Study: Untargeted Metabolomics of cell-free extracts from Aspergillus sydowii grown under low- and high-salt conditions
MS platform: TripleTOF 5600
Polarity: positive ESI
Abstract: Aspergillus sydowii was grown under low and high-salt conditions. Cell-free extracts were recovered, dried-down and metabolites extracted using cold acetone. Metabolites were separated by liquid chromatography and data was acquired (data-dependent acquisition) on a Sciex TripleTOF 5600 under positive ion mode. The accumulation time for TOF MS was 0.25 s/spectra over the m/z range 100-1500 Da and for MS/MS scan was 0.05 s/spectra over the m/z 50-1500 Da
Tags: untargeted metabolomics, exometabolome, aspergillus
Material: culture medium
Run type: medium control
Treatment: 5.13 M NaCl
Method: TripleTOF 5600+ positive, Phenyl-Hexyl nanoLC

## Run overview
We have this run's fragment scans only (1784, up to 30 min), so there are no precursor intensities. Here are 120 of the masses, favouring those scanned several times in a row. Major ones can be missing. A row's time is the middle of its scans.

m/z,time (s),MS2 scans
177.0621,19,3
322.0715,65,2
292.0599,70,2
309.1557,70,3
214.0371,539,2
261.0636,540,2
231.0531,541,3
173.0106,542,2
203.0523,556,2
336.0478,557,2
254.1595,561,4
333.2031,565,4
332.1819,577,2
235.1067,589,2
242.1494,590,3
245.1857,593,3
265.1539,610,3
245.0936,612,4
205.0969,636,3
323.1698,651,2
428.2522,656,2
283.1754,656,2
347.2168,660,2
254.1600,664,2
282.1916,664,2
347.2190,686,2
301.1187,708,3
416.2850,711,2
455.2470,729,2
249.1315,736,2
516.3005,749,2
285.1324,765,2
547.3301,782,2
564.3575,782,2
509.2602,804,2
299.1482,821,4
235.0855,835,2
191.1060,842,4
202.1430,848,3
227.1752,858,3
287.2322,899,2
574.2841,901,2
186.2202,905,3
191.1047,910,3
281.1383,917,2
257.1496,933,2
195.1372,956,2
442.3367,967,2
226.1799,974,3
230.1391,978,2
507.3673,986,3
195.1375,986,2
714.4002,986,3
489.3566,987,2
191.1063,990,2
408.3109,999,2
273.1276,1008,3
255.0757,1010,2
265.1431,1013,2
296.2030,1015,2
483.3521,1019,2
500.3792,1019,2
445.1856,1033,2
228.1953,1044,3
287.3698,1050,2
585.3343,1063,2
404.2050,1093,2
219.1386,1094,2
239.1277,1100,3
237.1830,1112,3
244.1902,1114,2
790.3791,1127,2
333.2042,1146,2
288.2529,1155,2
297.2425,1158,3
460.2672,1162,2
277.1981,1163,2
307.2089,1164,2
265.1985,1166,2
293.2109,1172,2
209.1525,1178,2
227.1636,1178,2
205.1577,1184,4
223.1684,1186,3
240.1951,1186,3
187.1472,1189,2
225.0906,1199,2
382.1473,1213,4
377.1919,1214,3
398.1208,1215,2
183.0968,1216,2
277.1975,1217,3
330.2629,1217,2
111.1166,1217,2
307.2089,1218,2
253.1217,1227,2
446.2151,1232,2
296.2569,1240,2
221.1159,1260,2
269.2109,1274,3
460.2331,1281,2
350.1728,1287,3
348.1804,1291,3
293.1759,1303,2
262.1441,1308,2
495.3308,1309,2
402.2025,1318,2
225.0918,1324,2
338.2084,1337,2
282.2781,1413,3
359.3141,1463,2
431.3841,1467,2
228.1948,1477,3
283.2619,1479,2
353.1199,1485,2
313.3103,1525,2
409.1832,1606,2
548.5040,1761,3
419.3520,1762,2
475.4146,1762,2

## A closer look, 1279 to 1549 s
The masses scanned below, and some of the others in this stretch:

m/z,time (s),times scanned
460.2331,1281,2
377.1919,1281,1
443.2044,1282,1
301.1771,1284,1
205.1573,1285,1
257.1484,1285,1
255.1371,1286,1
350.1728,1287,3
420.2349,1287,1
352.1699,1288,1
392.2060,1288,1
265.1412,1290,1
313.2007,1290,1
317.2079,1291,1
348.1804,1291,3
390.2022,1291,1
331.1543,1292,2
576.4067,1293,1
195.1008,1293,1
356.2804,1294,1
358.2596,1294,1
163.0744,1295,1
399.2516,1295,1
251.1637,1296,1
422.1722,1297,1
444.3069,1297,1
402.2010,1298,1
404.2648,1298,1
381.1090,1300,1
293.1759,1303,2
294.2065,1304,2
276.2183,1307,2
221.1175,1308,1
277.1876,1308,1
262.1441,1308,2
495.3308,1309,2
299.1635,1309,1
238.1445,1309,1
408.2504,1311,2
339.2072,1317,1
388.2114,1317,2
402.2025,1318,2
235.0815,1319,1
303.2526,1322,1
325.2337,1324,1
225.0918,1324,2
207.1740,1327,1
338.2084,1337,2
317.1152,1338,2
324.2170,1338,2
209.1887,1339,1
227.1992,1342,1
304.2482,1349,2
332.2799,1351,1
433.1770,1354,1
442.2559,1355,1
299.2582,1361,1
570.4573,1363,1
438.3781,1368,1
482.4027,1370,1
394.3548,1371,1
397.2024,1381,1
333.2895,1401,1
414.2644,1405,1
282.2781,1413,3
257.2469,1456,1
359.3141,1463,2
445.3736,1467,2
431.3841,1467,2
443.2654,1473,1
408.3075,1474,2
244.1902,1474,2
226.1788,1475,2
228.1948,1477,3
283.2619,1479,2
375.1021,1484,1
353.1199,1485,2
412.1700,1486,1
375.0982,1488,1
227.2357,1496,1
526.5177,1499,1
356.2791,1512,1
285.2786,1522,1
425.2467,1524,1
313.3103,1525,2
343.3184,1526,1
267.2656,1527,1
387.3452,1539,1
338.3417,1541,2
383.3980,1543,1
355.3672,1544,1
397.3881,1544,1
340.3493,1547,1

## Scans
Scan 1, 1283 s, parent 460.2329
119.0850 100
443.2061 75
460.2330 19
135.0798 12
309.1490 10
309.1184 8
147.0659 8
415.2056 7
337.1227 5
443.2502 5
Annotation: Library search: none. Candidate ion formulas, none certain: C26H32F2NO4+ 0.20; C20H34N3O9+ 0.14; C18H39NO10P+ 0.11. Losses from the precursor: NH3 to 443.2061.

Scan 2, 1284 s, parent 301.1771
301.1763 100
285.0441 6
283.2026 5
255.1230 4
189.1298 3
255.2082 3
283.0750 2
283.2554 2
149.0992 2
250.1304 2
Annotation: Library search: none. No confident formula.

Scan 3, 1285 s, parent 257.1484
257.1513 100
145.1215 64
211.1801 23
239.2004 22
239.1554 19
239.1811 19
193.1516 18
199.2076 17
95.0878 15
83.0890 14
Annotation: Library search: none. No confident formula.

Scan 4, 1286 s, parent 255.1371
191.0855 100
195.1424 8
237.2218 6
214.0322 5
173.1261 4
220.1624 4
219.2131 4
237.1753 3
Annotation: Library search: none. Candidate ion formulas, none certain: C17H19O2+ 0.36.

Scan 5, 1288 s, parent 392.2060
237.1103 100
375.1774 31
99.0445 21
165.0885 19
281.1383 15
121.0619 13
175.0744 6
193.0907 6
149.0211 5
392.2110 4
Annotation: C21H30NO6+; most likely C21H26O6 as [M+NH4]+. No structure assigned. (p = 0.97).
Chance of each structure for C21H26O6 [M+NH4]+:
O=C(CCOCCOc1ccccc1)OCCOCCOc1ccccc1 (in silico) 0.15
something else 0.85
Peak assignments:
392.2110 C21H30NO6+ precursor
375.1774 C21H27O6+ (NH3 lost)
281.1383 C15H21O5+ (C6H9NO lost)
237.1103 C13H17O4+ (C8H13NO2 lost)
175.0744 C11H11O2+
99.0445 C5H7O2+

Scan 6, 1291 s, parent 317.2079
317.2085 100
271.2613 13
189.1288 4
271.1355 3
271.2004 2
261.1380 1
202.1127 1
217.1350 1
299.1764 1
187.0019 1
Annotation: Ion formula probably C20H29O3+. This scan alone may not settle the call.

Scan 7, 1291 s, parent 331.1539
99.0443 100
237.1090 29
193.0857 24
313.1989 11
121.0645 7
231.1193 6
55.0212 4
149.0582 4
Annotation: C19H23O5+; most likely C19H22O5 as [M+H]+. No structure assigned. (p = 0.99).
Chance of each structure for C19H22O5 [M+H]+:
O=C(CCOCCOc1ccccc1)OCCOc1ccccc1 (in silico) 0.21
something else 0.79
Peak assignments:
193.0857 C11H13O3+ (C8H10O2 lost)
121.0645 C8H9O+
99.0443 C5H7O2+

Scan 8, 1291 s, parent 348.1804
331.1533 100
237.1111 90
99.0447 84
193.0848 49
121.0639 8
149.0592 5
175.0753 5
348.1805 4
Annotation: Comes out with scan 7, and together they fit one molecule, C19H22O5, as [M+H]+ there and [M+NH4]+ here. So this ion is probably C19H26NO5+.
Chance of each structure for C19H22O5 [M+NH4]+:
O=C(CCOCCOc1ccccc1)OCCOc1ccccc1 (in silico) 0.19
something else 0.81
Peak assignments:
348.1805 C19H26NO5+ precursor
331.1533 C19H23O5+ (NH3 lost)
237.1111 C13H17O4+ (C6H9NO lost)
193.0848 C11H13O3+ (C8H13NO2 lost)
175.0753 C11H11O2+ (C8H15NO3 lost)
149.0592 C9H9O2+ (C10H17NO3 lost)
121.0639 C8H9O+
99.0447 C5H7O2+

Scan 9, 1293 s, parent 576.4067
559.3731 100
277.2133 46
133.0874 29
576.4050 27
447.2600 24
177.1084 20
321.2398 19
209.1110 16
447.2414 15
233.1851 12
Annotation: The ion is C30H58NO9+. This scan alone may not settle the call.

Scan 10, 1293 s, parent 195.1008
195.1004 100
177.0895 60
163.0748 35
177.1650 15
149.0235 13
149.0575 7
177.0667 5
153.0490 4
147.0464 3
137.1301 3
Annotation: Ion formula probably C11H15O3+. (p = 0.61).
Peak assignments:
195.1004 C11H15O3+ precursor
177.0895 C11H13O2+ (H2O lost)
163.0748 C10H11O2+ (CH4O lost)

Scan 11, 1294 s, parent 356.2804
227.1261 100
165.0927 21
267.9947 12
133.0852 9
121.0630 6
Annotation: Likely CC(C)(C)CC(C)(C)c1ccc(OCCOCCOCCO)cc1 (C20H34O4, [M+NH4]+). This scan alone may not settle the call. (p = 0.71).
Chance of each structure for C20H34O4 [M+NH4]+:
CC(C)(C)CC(C)(C)c1ccc(OCCOCCOCCO)cc1 0.71
something else 0.29
Peak assignments:
227.1261 C12H19O4+ (piece *c1ccc(OCCOCCOCCO)cc1)

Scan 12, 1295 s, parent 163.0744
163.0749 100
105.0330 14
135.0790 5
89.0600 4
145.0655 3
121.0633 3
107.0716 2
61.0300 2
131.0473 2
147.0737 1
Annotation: Ion formula probably C10H11O2+. This scan alone may not settle the call. (p = 0.80).
Peak assignments:
163.0749 C10H11O2+ precursor
145.0655 C10H9O+ (H2O lost)
135.0790 C9H11O+ (CO lost)
121.0633 C8H9O+ (C2H2O lost)
105.0330 C7H5O+ (C3H6O lost)
61.0300 C2H5O2+ (C8H6 lost)

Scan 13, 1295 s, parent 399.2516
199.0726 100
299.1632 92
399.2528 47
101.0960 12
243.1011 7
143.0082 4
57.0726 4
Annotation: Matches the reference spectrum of Tri(butoxyethyl)phosphate. Formula C18H39O7P, ion [M+H]+, structure CCCCOCCOP(=O)(OCCOCCCC)OCCOCCCC. Ambiguous: CCCCOC(C)OP(=O)(OC(C)OCCCC)OC(C)OCCCC fits too.
Peak assignments:
399.2528 C18H40O7P+ precursor
299.1632 C12H28O6P+ (C6H12O lost)
243.1011 C8H20O6P+ (C10H20O lost)
199.0726 C6H16O5P+
101.0960 C6H13O+

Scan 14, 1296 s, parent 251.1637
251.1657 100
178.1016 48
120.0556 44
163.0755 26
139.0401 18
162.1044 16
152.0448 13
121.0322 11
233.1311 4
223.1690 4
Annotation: Ion formula probably C15H23O3+. This ion alone may not settle the call. (p = 0.70).
Peak assignments:
251.1657 C15H23O3+ precursor
223.1690 C14H23O2+ (CO lost)
163.0755 C10H11O2+ (C5H12O lost)
139.0401 C7H7O3+ (C8H16 lost)

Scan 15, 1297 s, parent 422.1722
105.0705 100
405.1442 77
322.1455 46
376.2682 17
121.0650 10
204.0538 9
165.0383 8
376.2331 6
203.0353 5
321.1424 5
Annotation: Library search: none. Candidate ion formulas, none certain: C23H24N3O5+ 0.46; C18H29N3NaO5S+ 0.10. Losses from the precursor: NH3 to 405.1442. Low-mass fragments fit 105.0705 C8H9+.

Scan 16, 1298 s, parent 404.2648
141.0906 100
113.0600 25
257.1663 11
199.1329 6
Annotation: C20H38NO7+; most likely C20H34O7 as [M+NH4]+. No structure assigned. (p = 0.94).
Chance of each structure for C20H34O7 [M+NH4]+:
C=CC(=O)OC(C)COC(C)COC(C)COC(C)CC(C)OC(=O)C=C (in silico) 0.13
something else 0.87
Peak assignments:
199.1329 C11H19O3+
141.0906 C8H13O2+
113.0600 C6H9O2+

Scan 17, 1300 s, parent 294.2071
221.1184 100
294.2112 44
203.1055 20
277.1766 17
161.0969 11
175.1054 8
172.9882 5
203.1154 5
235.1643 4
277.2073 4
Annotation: The ion is C17H28NO3+. This scan alone may not settle the call. (p = 0.93).
Peak assignments:
221.1184 C13H17O3+ (C4H11N lost)
161.0969 C11H13O+ (C6H15NO2 lost)

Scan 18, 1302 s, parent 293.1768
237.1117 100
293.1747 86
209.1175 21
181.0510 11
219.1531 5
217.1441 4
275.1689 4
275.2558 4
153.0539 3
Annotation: C17H25O4+; most likely C17H24O4 as [M+H]+. No structure assigned. This scan alone may not settle the call. (p = 0.71).
Peak assignments:
293.1747 C17H25O4+ precursor
237.1117 C13H17O4+ (C4H8 lost)
217.1441 C11H21O4+ (C6H4 lost)
209.1175 C12H17O3+ (C5H8O lost)
181.0510 C9H9O4+ (C8H16 lost)

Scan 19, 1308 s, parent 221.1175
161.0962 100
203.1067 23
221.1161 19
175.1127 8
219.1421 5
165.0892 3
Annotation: The ion is C13H17O3+. (p = 1.00).
Peak assignments:
221.1161 C13H17O3+ precursor
203.1067 C13H15O2+ (H2O lost)
175.1127 C12H15O+ (CH2O2 lost)
161.0962 C11H13O+ (C2H4O2 lost)

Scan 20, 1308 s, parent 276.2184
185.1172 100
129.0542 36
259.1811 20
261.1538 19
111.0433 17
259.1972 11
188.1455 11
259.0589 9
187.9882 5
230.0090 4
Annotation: Ion formula probably C14H30NO4+. Much of the strong signal is not assigned to this ion.

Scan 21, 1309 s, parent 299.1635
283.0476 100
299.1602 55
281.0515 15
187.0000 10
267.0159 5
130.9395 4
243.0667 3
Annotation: Ion formula probably C17H24NaO3+. This ion alone may not settle the call. Much of the strong signal is not assigned to this ion.

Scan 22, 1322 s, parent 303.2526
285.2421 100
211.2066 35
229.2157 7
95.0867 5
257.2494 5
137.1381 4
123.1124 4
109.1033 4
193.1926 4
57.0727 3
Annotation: Level 3: C17H34O4 | [M+H]+ | MG 14:0 or isomer.
Peak assignments:
285.2421 C17H33O3+ (H2O lost)
229.2157 C14H29O2+ (C3H6O2 lost)
211.2066 C14H27O+ (C3H8O3 lost)
95.0867 C7H11+

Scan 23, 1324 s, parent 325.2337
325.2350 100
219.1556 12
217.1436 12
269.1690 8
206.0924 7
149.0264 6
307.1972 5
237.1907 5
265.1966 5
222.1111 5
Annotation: Comes out with scan 22, and the two masses fit one molecule, C17H34O4, as [M+H]+ there and [M+Na]+ here. The ion is then C17H34NaO4+.

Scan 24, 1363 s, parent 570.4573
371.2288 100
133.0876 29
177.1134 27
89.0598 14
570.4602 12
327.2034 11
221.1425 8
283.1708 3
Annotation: The ion is C29H64NO9+. (p = 0.96).
Peak assignments:
570.4602 C29H64NO9+ precursor
371.2288 C16H35O9+ (C13H29N lost)
327.2034 C14H31O8+
177.1134 C8H17O4+
89.0598 C4H9O2+

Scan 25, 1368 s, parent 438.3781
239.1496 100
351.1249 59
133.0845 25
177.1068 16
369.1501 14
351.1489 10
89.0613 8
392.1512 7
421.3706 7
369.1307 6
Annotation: C23H52NO6+; most likely C23H48O6 as [M+NH4]+. No structure assigned. (p = 0.95).
Chance of each structure for C23H48O6 [M+NH4]+:
2-[2-[2-[2-(2-tridecoxyethoxy)ethoxy]ethoxy]ethoxy]ethanol, CCCCCCCCCCCCCOCCOCCOCCOCCOCCO 0.11
CCCCCCCCCCCC(C)OCCOCCOCCOCCOCCO (in silico) 0.09
something else 0.80
Peak assignments:
239.1496 C10H23O6+ (C13H29N lost)

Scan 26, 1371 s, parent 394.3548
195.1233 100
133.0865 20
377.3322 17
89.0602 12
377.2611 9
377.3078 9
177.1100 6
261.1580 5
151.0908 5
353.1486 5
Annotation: Tentatively 2-[2-[2-(2-tridecan-7-yloxyethoxy)ethoxy]ethoxy]ethanol, CCCCCCC(CCCCCC)OCCOCCOCCOCCO or a related isomer (C21H44O5, [M+NH4]+). This scan alone may not settle the call. (p = 0.52).
Peak assignments:
195.1233 C8H19O5+ (C13H29N lost)

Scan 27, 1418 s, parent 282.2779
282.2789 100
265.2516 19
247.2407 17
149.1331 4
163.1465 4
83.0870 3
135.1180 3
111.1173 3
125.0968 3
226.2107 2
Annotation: The ion is C18H36NO+. (p = 0.99).
Peak assignments:
282.2789 C18H36NO+ precursor
265.2516 C18H33O+ (NH3 lost)
247.2407 C18H31+ (H2O + NH3 lost)
149.1331 C11H17+
135.1180 C10H15+
125.0968 C8H13O+ (C10H23N lost)
111.1173 C8H15+ (C10H21NO lost)
83.0870 C6H11+ (C12H25NO lost)

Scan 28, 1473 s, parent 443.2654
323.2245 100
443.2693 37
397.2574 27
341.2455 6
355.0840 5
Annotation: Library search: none. Candidate ion formulas, none certain: C22H40N2O5P+ 0.13. Losses from the precursor: CH2O2 to 397.2574.

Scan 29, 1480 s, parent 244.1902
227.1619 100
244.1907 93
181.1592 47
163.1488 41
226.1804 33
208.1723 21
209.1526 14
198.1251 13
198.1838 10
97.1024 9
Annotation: The ion is C13H26NO3+. (p = 1.00).
Chance of each structure for C13H25NO3 [M+H]+:
13-amino-13-oxotridecanoic acid, NC(=O)CCCCCCCCCCCC(=O)O (in silico) 0.11
something else 0.89
Peak assignments:
244.1907 C13H26NO3+ precursor
227.1619 C13H23O3+ (NH3 lost)
226.1804 C13H24NO2+ (H2O lost)
209.1526 C13H21O2+ (H2O + NH3 lost)
198.1838 C12H24NO+ (CH2O2 lost)
181.1592 C12H21O+ (CH5NO2 lost)
163.1488 C12H19+
97.1024 C7H13+ (C6H13NO3 lost)

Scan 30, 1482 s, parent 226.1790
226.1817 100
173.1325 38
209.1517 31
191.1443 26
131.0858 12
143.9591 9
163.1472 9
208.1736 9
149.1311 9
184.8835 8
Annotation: The ion is C13H24NO2+. (p = 0.96).
Peak assignments:
226.1817 C13H24NO2+ precursor
209.1517 C13H21O2+ (NH3 lost)
191.1443 C13H19O+ (H2O + NH3 lost)
173.1325 C13H17+ (2 H2O + NH3 lost)
163.1472 C12H19+ (CH5NO2 lost)
149.1311 C11H17+ (C2H7NO2 lost)
131.0858 C10H11+

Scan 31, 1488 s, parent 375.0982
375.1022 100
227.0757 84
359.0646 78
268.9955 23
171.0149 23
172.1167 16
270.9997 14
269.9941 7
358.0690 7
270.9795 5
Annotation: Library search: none. Candidate ion formulas, none certain: C13H19N4O7S+ 0.08.

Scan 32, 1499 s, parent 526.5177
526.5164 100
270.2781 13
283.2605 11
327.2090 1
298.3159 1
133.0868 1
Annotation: Ion formula probably C33H68NO3+. (p = 0.75).
Chance of each structure for C33H67NO3 [M+H]+:
2-(2-methoxyethoxy)-N,N-di(tetradecyl)acetamide, CCCCCCCCCCCCCCN(CCCCCCCCCCCCCC)C(=O)COCCOC 0.14
N-(2-hydroxyethyl)-N-(2-hydroxypentadecyl)hexadecanamide, CCCCCCCCCCCCCCCC(=O)N(CCO)CC(O)CCCCCCCCCCCCC 0.04
something else 0.82
Peak assignments:
526.5164 C33H68NO3+ precursor
283.2605 C18H35O2+
270.2781 C17H36NO+

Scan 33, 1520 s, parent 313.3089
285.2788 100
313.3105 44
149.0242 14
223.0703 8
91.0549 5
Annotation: Ion formula probably C20H41O2+. This scan alone may not settle the call. (p = 0.76).
Chance of each structure for C20H40O2 [M+H]+:
ethyl stearate, CCCCCCCCCCCCCCCCCC(=O)OCC 0.14
something else 0.86
Peak assignments:
313.3105 C20H41O2+ precursor
285.2788 C18H37O2+ (C2H4 lost)

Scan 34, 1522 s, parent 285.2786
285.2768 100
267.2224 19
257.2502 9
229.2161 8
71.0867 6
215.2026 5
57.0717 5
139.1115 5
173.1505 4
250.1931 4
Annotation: Ion formula probably C18H37O2+.

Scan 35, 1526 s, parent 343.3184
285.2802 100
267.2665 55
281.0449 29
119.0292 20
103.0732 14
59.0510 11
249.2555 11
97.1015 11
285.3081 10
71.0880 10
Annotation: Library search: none. Candidate ion formulas, none certain: C21H43O3+ 0.34. Low-mass fragments fit 97.1015 C7H13+.

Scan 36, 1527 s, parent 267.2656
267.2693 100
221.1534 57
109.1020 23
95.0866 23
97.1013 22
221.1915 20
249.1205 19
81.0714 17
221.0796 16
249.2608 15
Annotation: The ion is C18H35O+. This scan alone may not settle the call.

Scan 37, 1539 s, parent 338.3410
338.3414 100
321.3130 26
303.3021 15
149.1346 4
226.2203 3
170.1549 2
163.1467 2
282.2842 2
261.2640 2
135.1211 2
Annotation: The ion is C22H44NO+. (p = 1.00).
Peak assignments:
338.3414 C22H44NO+ precursor
321.3130 C22H41O+ (NH3 lost)
303.3021 C22H39+ (H2O + NH3 lost)
170.1549 C10H20NO+ (C12H24 lost)
163.1467 C12H19+

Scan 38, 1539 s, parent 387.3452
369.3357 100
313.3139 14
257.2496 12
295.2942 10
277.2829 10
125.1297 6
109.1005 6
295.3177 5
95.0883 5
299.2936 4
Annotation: A weak lead: MG 20:0, C23H46O4, [M+H]+. This scan alone may not settle the call. (p = 0.53).
Peak assignments:
369.3357 C23H45O3+ (H2O lost)
299.2936 C19H39O2+ (C4H8O2 lost)
257.2496 C16H33O2+ (C7H14O2 lost)
109.1005 C8H13+

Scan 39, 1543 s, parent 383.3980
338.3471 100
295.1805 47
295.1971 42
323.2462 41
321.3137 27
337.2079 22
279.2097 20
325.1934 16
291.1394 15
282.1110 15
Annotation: Ion formula probably C24H51N2O+. This scan alone may not settle the call. Much of the strong signal is not assigned to this ion.

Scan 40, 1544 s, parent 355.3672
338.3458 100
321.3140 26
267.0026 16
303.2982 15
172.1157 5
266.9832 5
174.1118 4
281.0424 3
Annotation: The ion is C22H47N2O+. This ion alone may not settle the call.

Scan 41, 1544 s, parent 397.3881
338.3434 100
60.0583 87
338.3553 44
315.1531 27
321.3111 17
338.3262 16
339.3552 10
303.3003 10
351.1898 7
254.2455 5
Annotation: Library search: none. Candidate ion formulas, none certain: C23H49N4O+ 0.21.

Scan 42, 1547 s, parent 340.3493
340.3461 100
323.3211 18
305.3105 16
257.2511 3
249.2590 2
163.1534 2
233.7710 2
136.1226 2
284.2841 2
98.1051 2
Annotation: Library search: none. No confident formula. Losses from the precursor: NH3 to 323.3211, H2O + NH3 to 305.3105.

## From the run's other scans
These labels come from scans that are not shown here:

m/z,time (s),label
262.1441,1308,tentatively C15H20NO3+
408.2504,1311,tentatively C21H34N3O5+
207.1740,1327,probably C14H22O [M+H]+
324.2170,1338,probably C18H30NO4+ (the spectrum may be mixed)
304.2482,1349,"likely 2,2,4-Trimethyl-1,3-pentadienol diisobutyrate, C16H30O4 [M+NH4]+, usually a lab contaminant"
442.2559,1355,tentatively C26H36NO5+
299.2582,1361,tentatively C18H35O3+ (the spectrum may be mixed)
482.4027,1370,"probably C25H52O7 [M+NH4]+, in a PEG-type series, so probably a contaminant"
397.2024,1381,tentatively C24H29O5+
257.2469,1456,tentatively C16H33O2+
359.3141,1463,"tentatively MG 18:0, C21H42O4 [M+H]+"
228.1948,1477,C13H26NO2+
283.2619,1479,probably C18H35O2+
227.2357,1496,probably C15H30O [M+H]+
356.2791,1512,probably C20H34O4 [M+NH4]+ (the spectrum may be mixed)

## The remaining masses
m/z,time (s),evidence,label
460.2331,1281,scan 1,unlabelled
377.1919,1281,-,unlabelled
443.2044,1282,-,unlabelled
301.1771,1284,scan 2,unlabelled
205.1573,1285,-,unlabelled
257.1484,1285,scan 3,unlabelled
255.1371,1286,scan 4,unlabelled
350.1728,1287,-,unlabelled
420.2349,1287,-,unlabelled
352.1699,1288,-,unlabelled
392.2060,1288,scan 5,probably C21H26O6 [M+NH4]+
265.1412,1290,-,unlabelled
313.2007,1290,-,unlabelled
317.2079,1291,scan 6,tentatively C20H29O3+
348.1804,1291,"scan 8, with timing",probably [M+NH4]+ of the molecule that gives 331.1543 (C19H22O5)
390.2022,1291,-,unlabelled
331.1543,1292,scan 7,probably C19H22O5 [M+H]+
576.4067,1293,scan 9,probably C30H58NO9+
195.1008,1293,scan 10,tentatively C11H15O3+
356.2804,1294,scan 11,"likely CC(C)(C)CC(C)(C)c1ccc(OCCOCCOCCO)cc1, C20H34O4 [M+NH4]+, usually a lab contaminant"
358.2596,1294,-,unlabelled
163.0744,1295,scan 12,tentatively C10H11O2+
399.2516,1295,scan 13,"putatively Tri(butoxyethyl)phosphate or an isomer, C18H39O7P [M+H]+, usually a lab contaminant"
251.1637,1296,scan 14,tentatively C15H23O3+
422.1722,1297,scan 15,unlabelled
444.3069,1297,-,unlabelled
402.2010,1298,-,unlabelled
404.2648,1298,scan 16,probably C20H34O7 [M+NH4]+
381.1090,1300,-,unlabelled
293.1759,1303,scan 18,probably C17H24O4 [M+H]+
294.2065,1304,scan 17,probably C17H28NO3+
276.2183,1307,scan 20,tentatively C14H30NO4+ (the spectrum may be mixed)
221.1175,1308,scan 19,C13H17O3+
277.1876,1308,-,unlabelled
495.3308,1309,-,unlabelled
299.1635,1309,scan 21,tentatively C17H24NaO3+ (the spectrum may be mixed)
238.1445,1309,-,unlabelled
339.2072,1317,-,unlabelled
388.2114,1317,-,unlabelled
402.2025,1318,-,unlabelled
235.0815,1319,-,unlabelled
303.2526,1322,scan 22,"tentatively MG 14:0 or an isomer, C17H34O4 [M+H]+"
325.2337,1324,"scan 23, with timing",probably [M+Na]+ of the molecule that gives 303.2526 (tentatively MG 14:0 or an isomer)
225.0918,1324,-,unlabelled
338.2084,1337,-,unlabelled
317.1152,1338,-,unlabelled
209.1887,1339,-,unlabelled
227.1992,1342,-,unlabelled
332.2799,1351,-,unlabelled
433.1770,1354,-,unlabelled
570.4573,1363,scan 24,"C29H64NO9+, in a PEG-type series, so probably a contaminant"
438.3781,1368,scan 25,"probably C23H48O6 [M+NH4]+, in a PEG-type series, so probably a contaminant"
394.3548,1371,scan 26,"tentatively 2-[2-[2-(2-tridecan-7-yloxyethoxy)ethoxy]ethoxy]ethanol or an isomer, C21H44O5 [M+NH4]+, usually a lab contaminant"
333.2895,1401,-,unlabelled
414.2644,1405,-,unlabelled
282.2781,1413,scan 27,C18H36NO+
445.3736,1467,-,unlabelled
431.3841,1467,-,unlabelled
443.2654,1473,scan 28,unlabelled
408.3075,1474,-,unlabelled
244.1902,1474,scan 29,C13H26NO3+
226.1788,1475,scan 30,C13H24NO2+
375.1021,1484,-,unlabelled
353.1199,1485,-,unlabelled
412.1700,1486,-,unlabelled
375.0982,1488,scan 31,unlabelled
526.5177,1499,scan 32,tentatively C33H68NO3+
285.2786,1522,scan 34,tentatively C18H37O2+
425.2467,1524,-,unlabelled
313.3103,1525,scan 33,tentatively C20H41O2+
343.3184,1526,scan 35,unlabelled
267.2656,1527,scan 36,probably C18H35O+
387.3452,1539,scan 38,"tentatively MG 20:0, C23H46O4 [M+H]+"
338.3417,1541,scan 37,C22H44NO+
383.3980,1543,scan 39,tentatively C24H51N2O+ (the spectrum may be mixed)
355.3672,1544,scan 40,probably C22H47N2O+
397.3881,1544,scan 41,unlabelled
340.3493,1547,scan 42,unlabelled

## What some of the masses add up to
- At 1292 s, 2 masses probably come from one molecule, C19H22O5: 331.1543 [M+H]+ and 348.1804 [M+NH4]+.
- At 1322 s, 2 masses probably come from one molecule, tentatively MG 14:0 or an isomer (C17H34O4): 303.2526 [M+H]+ and 325.2337 [M+Na]+.